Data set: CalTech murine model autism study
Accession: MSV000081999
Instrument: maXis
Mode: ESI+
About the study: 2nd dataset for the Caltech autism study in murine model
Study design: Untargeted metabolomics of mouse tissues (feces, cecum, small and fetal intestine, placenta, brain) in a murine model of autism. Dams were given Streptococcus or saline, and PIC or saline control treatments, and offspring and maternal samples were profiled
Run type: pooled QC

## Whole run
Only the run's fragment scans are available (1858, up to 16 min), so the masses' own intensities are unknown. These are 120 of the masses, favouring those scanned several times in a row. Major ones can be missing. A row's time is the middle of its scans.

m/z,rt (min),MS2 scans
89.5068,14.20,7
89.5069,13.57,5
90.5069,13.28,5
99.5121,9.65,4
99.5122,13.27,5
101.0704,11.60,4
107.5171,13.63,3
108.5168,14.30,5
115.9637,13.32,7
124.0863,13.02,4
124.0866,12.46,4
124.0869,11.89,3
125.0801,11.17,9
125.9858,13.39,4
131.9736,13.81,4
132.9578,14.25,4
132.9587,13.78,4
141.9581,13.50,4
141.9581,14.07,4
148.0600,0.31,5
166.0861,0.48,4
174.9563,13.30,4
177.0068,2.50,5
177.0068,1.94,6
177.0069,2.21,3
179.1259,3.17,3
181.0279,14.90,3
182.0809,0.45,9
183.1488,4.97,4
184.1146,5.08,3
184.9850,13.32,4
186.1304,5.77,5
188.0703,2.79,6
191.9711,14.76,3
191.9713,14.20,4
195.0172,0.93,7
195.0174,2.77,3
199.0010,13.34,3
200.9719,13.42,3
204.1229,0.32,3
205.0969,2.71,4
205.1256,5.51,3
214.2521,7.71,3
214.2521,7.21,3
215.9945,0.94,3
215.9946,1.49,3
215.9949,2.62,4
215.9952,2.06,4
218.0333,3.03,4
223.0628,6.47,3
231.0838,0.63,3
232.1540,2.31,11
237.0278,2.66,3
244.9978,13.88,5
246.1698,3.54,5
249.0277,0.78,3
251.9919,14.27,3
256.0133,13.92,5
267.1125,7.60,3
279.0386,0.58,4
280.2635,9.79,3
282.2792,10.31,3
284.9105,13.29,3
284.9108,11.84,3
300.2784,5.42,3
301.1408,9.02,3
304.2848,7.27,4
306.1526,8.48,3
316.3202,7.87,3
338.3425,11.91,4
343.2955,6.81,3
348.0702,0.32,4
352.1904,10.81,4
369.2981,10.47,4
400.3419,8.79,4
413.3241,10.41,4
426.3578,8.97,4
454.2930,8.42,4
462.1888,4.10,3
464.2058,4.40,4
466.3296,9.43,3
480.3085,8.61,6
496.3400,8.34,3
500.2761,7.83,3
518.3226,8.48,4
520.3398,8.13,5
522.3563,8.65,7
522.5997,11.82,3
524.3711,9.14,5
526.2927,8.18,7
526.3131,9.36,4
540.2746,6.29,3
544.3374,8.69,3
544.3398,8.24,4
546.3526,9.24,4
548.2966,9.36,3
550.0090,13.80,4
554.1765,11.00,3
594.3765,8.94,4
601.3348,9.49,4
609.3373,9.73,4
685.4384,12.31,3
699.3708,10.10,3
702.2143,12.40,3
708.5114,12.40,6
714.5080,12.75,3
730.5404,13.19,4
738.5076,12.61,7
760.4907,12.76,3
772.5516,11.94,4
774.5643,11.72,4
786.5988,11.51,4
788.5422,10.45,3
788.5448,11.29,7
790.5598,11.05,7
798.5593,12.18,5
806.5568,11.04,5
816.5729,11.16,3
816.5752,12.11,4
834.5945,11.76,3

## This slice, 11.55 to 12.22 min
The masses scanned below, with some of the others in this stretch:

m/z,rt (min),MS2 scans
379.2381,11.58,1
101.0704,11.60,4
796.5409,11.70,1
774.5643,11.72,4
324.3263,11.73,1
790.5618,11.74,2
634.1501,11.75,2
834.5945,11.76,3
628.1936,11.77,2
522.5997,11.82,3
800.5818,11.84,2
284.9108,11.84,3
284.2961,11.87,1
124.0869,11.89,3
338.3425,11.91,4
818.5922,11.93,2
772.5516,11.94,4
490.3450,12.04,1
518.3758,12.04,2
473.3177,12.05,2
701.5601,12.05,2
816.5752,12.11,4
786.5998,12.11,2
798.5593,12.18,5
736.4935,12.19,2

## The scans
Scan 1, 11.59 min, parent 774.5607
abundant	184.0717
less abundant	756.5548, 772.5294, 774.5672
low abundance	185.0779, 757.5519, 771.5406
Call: A weak lead: PC 34:2;O, C42H80NO9P, [M+H]+. (p = 0.50).
Peak formulas, by exact mass: 774.5672: C42H81NO9P+ precursor | 756.5548: C42H79NO8P+ (H2O lost) | 184.0717: C5H15NO4P+

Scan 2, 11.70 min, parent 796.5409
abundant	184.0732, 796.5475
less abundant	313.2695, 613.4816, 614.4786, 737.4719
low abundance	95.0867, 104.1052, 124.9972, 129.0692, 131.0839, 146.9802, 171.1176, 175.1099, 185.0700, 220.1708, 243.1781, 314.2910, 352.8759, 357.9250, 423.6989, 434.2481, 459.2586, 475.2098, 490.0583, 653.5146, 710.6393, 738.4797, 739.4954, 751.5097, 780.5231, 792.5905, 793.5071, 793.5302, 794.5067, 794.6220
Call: Elutes with scan 1, and the two masses fit one molecule, C42H80NO9P, as [M+H]+ there and [M+Na]+ here. So this ion is probably C42H80NNaO9P+.
Peak formulas, by exact mass: 796.5475: C42H80NNaO9P+ precursor | 737.4719: C39H71NaO9P+ (C3H9N lost) | 475.2098: C22H36O9P+ | 220.1708: C14H22NO+ | 175.1099: C10H16NaO+ | 171.1176: C13H15+ | 146.9802: C2H5NaO4P+ | 129.0692: C10H9+

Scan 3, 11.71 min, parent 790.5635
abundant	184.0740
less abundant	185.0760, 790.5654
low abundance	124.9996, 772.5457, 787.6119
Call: Ion C42H81NO10P+, likely [M+H]+ of C42H80NO10P; structure open. (p = 0.91).
Peak formulas, by exact mass: 790.5654: C42H81NO10P+ precursor | 772.5457: C42H79NO9P+ (H2O lost) | 124.9996: C2H6O4P+

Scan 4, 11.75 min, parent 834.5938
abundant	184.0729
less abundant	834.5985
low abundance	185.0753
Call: Ion C48H85NO8P+, likely [M+H]+ of C48H84NO8P; structure open. (p = 0.93).
Peak formulas, by exact mass: 834.5985: C48H85NO8P+ precursor | 184.0729: C5H15NO4P+

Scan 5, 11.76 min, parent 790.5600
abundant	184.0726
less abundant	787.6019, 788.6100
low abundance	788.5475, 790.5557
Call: Ion C42H81NO10P+, likely [M+H]+ of C42H80NO10P; structure open. (p = 0.88). Likely class: Glycerophospholipids.
Peak formulas, by exact mass: 790.5557: C42H81NO10P+ precursor | 184.0726: C5H15NO4P+

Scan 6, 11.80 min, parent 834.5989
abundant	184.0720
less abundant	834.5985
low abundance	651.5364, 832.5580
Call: [M+H]+ of PC 40:6, C48H84NO8P (rule-based lipid annotation).
Peak formulas, by exact mass: 834.5985: C48H85NO8P+ precursor | 184.0720: C5H15NO4P+

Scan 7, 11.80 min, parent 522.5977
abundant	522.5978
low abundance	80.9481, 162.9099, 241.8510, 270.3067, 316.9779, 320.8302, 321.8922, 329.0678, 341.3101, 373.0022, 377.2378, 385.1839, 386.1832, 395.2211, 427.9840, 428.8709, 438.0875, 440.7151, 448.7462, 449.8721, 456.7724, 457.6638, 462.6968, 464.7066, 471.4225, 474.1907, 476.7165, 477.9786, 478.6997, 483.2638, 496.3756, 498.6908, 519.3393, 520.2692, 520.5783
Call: Best ion formula, uncertain: C36H76N+.

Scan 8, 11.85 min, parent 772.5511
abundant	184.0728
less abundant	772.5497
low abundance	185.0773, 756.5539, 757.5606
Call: Probably PC 34:3;O, C42H78NO9P, as [M+H]+. (p = 0.84).
Peak formulas, by exact mass: 772.5497: C42H79NO9P+ precursor | 184.0728: C5H15NO4P+

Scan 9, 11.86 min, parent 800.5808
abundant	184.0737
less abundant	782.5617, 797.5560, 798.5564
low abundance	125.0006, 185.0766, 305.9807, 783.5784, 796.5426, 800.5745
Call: Probably PC 36:3;O, C44H82NO9P, as [M+H]+. (p = 0.75).
Peak formulas, by exact mass: 800.5745: C44H83NO9P+ precursor | 782.5617: C44H81NO8P+ (H2O lost) | 184.0737: C5H15NO4P+ | 125.0006: C2H6O4P+

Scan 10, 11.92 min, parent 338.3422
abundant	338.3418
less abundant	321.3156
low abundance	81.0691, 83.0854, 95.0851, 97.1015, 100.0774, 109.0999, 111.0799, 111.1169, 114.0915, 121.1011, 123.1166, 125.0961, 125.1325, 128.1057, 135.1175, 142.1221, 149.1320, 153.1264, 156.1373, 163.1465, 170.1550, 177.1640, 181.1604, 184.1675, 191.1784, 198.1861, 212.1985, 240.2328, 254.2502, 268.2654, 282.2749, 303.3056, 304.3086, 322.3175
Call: Ion C22H44NO+, likely [M+H]+ of C22H43NO; structure open. (p = 0.99). Likely class: Fatty Acyls.
Peak formulas, by exact mass: 338.3418: C22H44NO+ precursor | 321.3156: C22H41O+ (NH3 lost) | 303.3056: C22H39+ (H2O + NH3 lost) | 240.2328: C15H30NO+ (C7H14 lost) | 198.1861: C12H24NO+ | 177.1640: C13H21+ | 170.1550: C10H20NO+ | 163.1465: C12H19+ | 156.1373: C9H18NO+ | 153.1264: C10H17O+ | 149.1320: C11H17+ | 142.1221: C8H16NO+ | 135.1175: C10H15+ | 128.1057: C7H14NO+ | 125.1325: C9H17+ | 125.0961: C8H13O+ | 123.1166: C9H15+ | 121.1011: C9H13+ | 114.0915: C6H12NO+ | 111.1169: C8H15+ | 111.0799: C7H11O+ | 109.0999: C8H13+ | 97.1015: C7H13+ | 95.0851: C7H11+ | 83.0854: C6H11+ | 81.0691: C6H9+

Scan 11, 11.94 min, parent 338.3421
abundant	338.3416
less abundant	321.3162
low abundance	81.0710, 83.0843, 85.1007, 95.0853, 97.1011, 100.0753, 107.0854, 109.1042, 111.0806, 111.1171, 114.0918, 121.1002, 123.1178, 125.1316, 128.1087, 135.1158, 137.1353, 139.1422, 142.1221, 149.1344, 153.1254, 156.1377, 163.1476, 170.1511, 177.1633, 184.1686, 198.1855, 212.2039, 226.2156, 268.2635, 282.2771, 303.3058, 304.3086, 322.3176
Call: Ion C22H44NO+, likely [M+H]+ of C22H43NO; structure open. (p = 0.98). Likely class: Fatty Acyls.
Peak formulas, by exact mass: 338.3416: C22H44NO+ precursor | 321.3162: C22H41O+ (NH3 lost) | 303.3058: C22H39+ (H2O + NH3 lost) | 282.2771: C18H36NO+ (C4H8 lost) | 268.2635: C17H34NO+ (C5H10 lost) | 226.2156: C14H28NO+ | 198.1855: C12H24NO+ | 184.1686: C11H22NO+ | 177.1633: C13H21+ | 163.1476: C12H19+ | 156.1377: C9H18NO+ | 142.1221: C8H16NO+ | 135.1158: C10H15+ | 125.1316: C9H17+ | 123.1178: C9H15+ | 121.1002: C9H13+ | 114.0918: C6H12NO+ | 111.1171: C8H15+ | 111.0806: C7H11O+ | 107.0854: C8H11+ | 100.0753: C5H10NO+ | 97.1011: C7H13+ | 95.0853: C7H11+ | 85.1007: C6H13+ | 83.0843: C6H11+ | 81.0710: C6H9+

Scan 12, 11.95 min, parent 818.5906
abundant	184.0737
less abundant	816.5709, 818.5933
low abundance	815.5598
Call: Probably PC 36:2;O2, C44H84NO10P, as [M+H]+. (p = 0.81).
Peak formulas, by exact mass: 818.5933: C44H85NO10P+ precursor | 184.0737: C5H15NO4P+

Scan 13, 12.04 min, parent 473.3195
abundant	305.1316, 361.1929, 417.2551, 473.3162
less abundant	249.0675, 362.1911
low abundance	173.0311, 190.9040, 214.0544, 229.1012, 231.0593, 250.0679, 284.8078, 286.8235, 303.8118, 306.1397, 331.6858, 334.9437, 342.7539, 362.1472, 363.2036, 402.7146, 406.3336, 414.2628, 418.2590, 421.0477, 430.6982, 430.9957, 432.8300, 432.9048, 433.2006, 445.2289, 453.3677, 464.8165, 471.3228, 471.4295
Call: Ion C29H46O3P+, likely [M+H]+ of C29H45O3P; structure open. (p = 0.90). Likely class: Benzene and substituted derivatives.
Peak formulas, by exact mass: 473.3162: C29H46O3P+ precursor | 417.2551: C25H38O3P+ (C4H8 lost) | 361.1929: C21H30O3P+ | 305.1316: C17H22O3P+ | 229.1012: C18H13+
Candidates for C29H45O3P [M+H]+, with the chance of each: 25% CC(C)(C)c1ccc(OP(C)(=O)Oc2ccc(C(C)(C)C)cc2C(C)(C)C)c(C(C)(C)C)c1 | 14% bis(2,4-ditert-butylphenyl) methyl phosphite, COP(Oc1ccc(C(C)(C)C)cc1C(C)(C)C)Oc1ccc(C(C)(C)C)cc1C(C)(C)C | 11% Cc1cc(C(C)(C)C)c(OP(O)Oc2ccc(C(C)(C)C)cc2C(C)(C)C)c(C(C)(C)C)c1 | 50% none of these

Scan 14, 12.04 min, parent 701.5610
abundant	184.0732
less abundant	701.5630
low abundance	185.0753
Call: Fragments are those of a sphingomyelin. Mass fits SM 34:2;O2, C39H77N2O6P, as [M+H]+.
Peak formulas, by exact mass: 701.5630: C39H78N2O6P+ precursor | 184.0732: C5H15NO4P+

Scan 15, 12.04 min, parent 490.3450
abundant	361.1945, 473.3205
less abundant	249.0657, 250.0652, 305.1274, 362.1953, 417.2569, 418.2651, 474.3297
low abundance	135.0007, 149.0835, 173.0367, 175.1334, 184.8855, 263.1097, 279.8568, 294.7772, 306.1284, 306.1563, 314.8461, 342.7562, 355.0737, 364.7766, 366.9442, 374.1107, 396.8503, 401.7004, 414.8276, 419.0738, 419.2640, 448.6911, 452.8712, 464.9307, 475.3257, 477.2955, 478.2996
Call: Comes out with scan 13, and together they fit one molecule, C29H45O3P, as [M+H]+ there and [M+NH4]+ here. The ion is then C29H49NO3P+.
Peak formulas, by exact mass: 473.3205: C29H46O3P+ (NH3 lost) | 417.2569: C25H38O3P+ (C4H11N lost) | 361.1945: C21H30O3P+ | 305.1274: C17H22O3P+ | 249.0657: C13H14O3P+ | 173.0367: C7H10O3P+

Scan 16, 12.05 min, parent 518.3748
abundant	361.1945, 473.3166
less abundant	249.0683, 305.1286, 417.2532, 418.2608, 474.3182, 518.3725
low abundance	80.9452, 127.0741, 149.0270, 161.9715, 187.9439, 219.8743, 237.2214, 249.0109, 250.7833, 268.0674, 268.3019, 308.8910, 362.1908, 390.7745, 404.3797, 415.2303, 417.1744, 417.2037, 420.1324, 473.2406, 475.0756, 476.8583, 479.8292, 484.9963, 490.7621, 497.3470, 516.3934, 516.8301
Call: Ranked ion formulas (unconfirmed): C31H53NO3P+, score 0.08. Mass differences fit C2H7N to 473.3166.

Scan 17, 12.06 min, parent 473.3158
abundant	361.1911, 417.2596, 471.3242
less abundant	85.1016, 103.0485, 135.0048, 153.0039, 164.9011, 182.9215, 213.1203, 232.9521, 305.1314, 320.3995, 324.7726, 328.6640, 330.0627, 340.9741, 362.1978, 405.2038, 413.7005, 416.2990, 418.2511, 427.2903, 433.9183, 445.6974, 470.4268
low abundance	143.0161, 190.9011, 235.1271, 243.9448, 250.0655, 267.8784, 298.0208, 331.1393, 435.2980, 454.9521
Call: Ion formula C29H46O3P+; adduct and structure open. A better scan would help confirm this. Some main peaks are unassigned, so the spectrum may be mixed.

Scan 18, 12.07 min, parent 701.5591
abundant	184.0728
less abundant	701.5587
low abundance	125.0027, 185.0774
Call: Fragments are those of a sphingomyelin. Mass fits SM 34:2;O2, C39H77N2O6P, as [M+H]+.
Peak formulas, by exact mass: 701.5587: C39H78N2O6P+ precursor | 184.0728: C5H15NO4P+

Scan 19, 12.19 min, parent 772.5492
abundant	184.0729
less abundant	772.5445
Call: Probably PC 34:3;O, C42H78NO9P, as [M+H]+. (p = 0.75).
Peak formulas, by exact mass: 772.5445: C42H79NO9P+ precursor | 184.0729: C5H15NO4P+

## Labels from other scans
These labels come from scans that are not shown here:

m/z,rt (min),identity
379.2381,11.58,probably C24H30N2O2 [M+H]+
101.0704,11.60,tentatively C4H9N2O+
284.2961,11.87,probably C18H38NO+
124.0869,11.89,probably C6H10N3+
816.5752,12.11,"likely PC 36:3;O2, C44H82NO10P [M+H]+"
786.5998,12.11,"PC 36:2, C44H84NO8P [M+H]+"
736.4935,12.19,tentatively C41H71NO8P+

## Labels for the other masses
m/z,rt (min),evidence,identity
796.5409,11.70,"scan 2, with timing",probably [M+Na]+ of the molecule that gives 774.5643 (tentatively PC 34:2;O)
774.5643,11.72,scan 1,"tentatively PC 34:2;O, C42H80NO9P [M+H]+"
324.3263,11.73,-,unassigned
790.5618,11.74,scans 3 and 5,probably C42H80NO10P [M+H]+
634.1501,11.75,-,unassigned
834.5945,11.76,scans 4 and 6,"PC 40:6, C48H84NO8P [M+H]+"
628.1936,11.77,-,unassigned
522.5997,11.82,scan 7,tentatively C36H76N+
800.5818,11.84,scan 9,"likely PC 36:3;O, C44H82NO9P [M+H]+"
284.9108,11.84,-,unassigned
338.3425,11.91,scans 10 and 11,probably C22H43NO [M+H]+
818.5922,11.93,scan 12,"likely PC 36:2;O2, C44H84NO10P [M+H]+"
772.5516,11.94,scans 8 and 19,"likely PC 34:3;O, C42H78NO9P [M+H]+"
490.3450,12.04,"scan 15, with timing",probably [M+NH4]+ of the molecule that gives 473.3177 (C29H45O3P)
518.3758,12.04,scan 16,unassigned
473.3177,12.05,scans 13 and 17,probably C29H45O3P [M+H]+
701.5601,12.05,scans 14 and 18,"SM 34:2;O2, C39H77N2O6P [M+H]+"
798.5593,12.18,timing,probably [M+H-H2O]+ of the molecule that gives 816.5752 (likely PC 36:3;O2)

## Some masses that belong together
- At 11.72 min, 2 masses probably come from one molecule, tentatively PC 34:2;O (C42H80NO9P): 774.5643 [M+H]+ and 796.5409 [M+Na]+.
- At 12.05 min, 2 masses probably come from one molecule, C29H45O3P: 473.3177 [M+H]+ and 490.3450 [M+NH4]+.
- At 12.11 min, 2 masses probably come from one molecule, likely PC 36:3;O2 (C44H82NO10P): 816.5752 [M+H]+ and 798.5593 [M+H-H2O]+.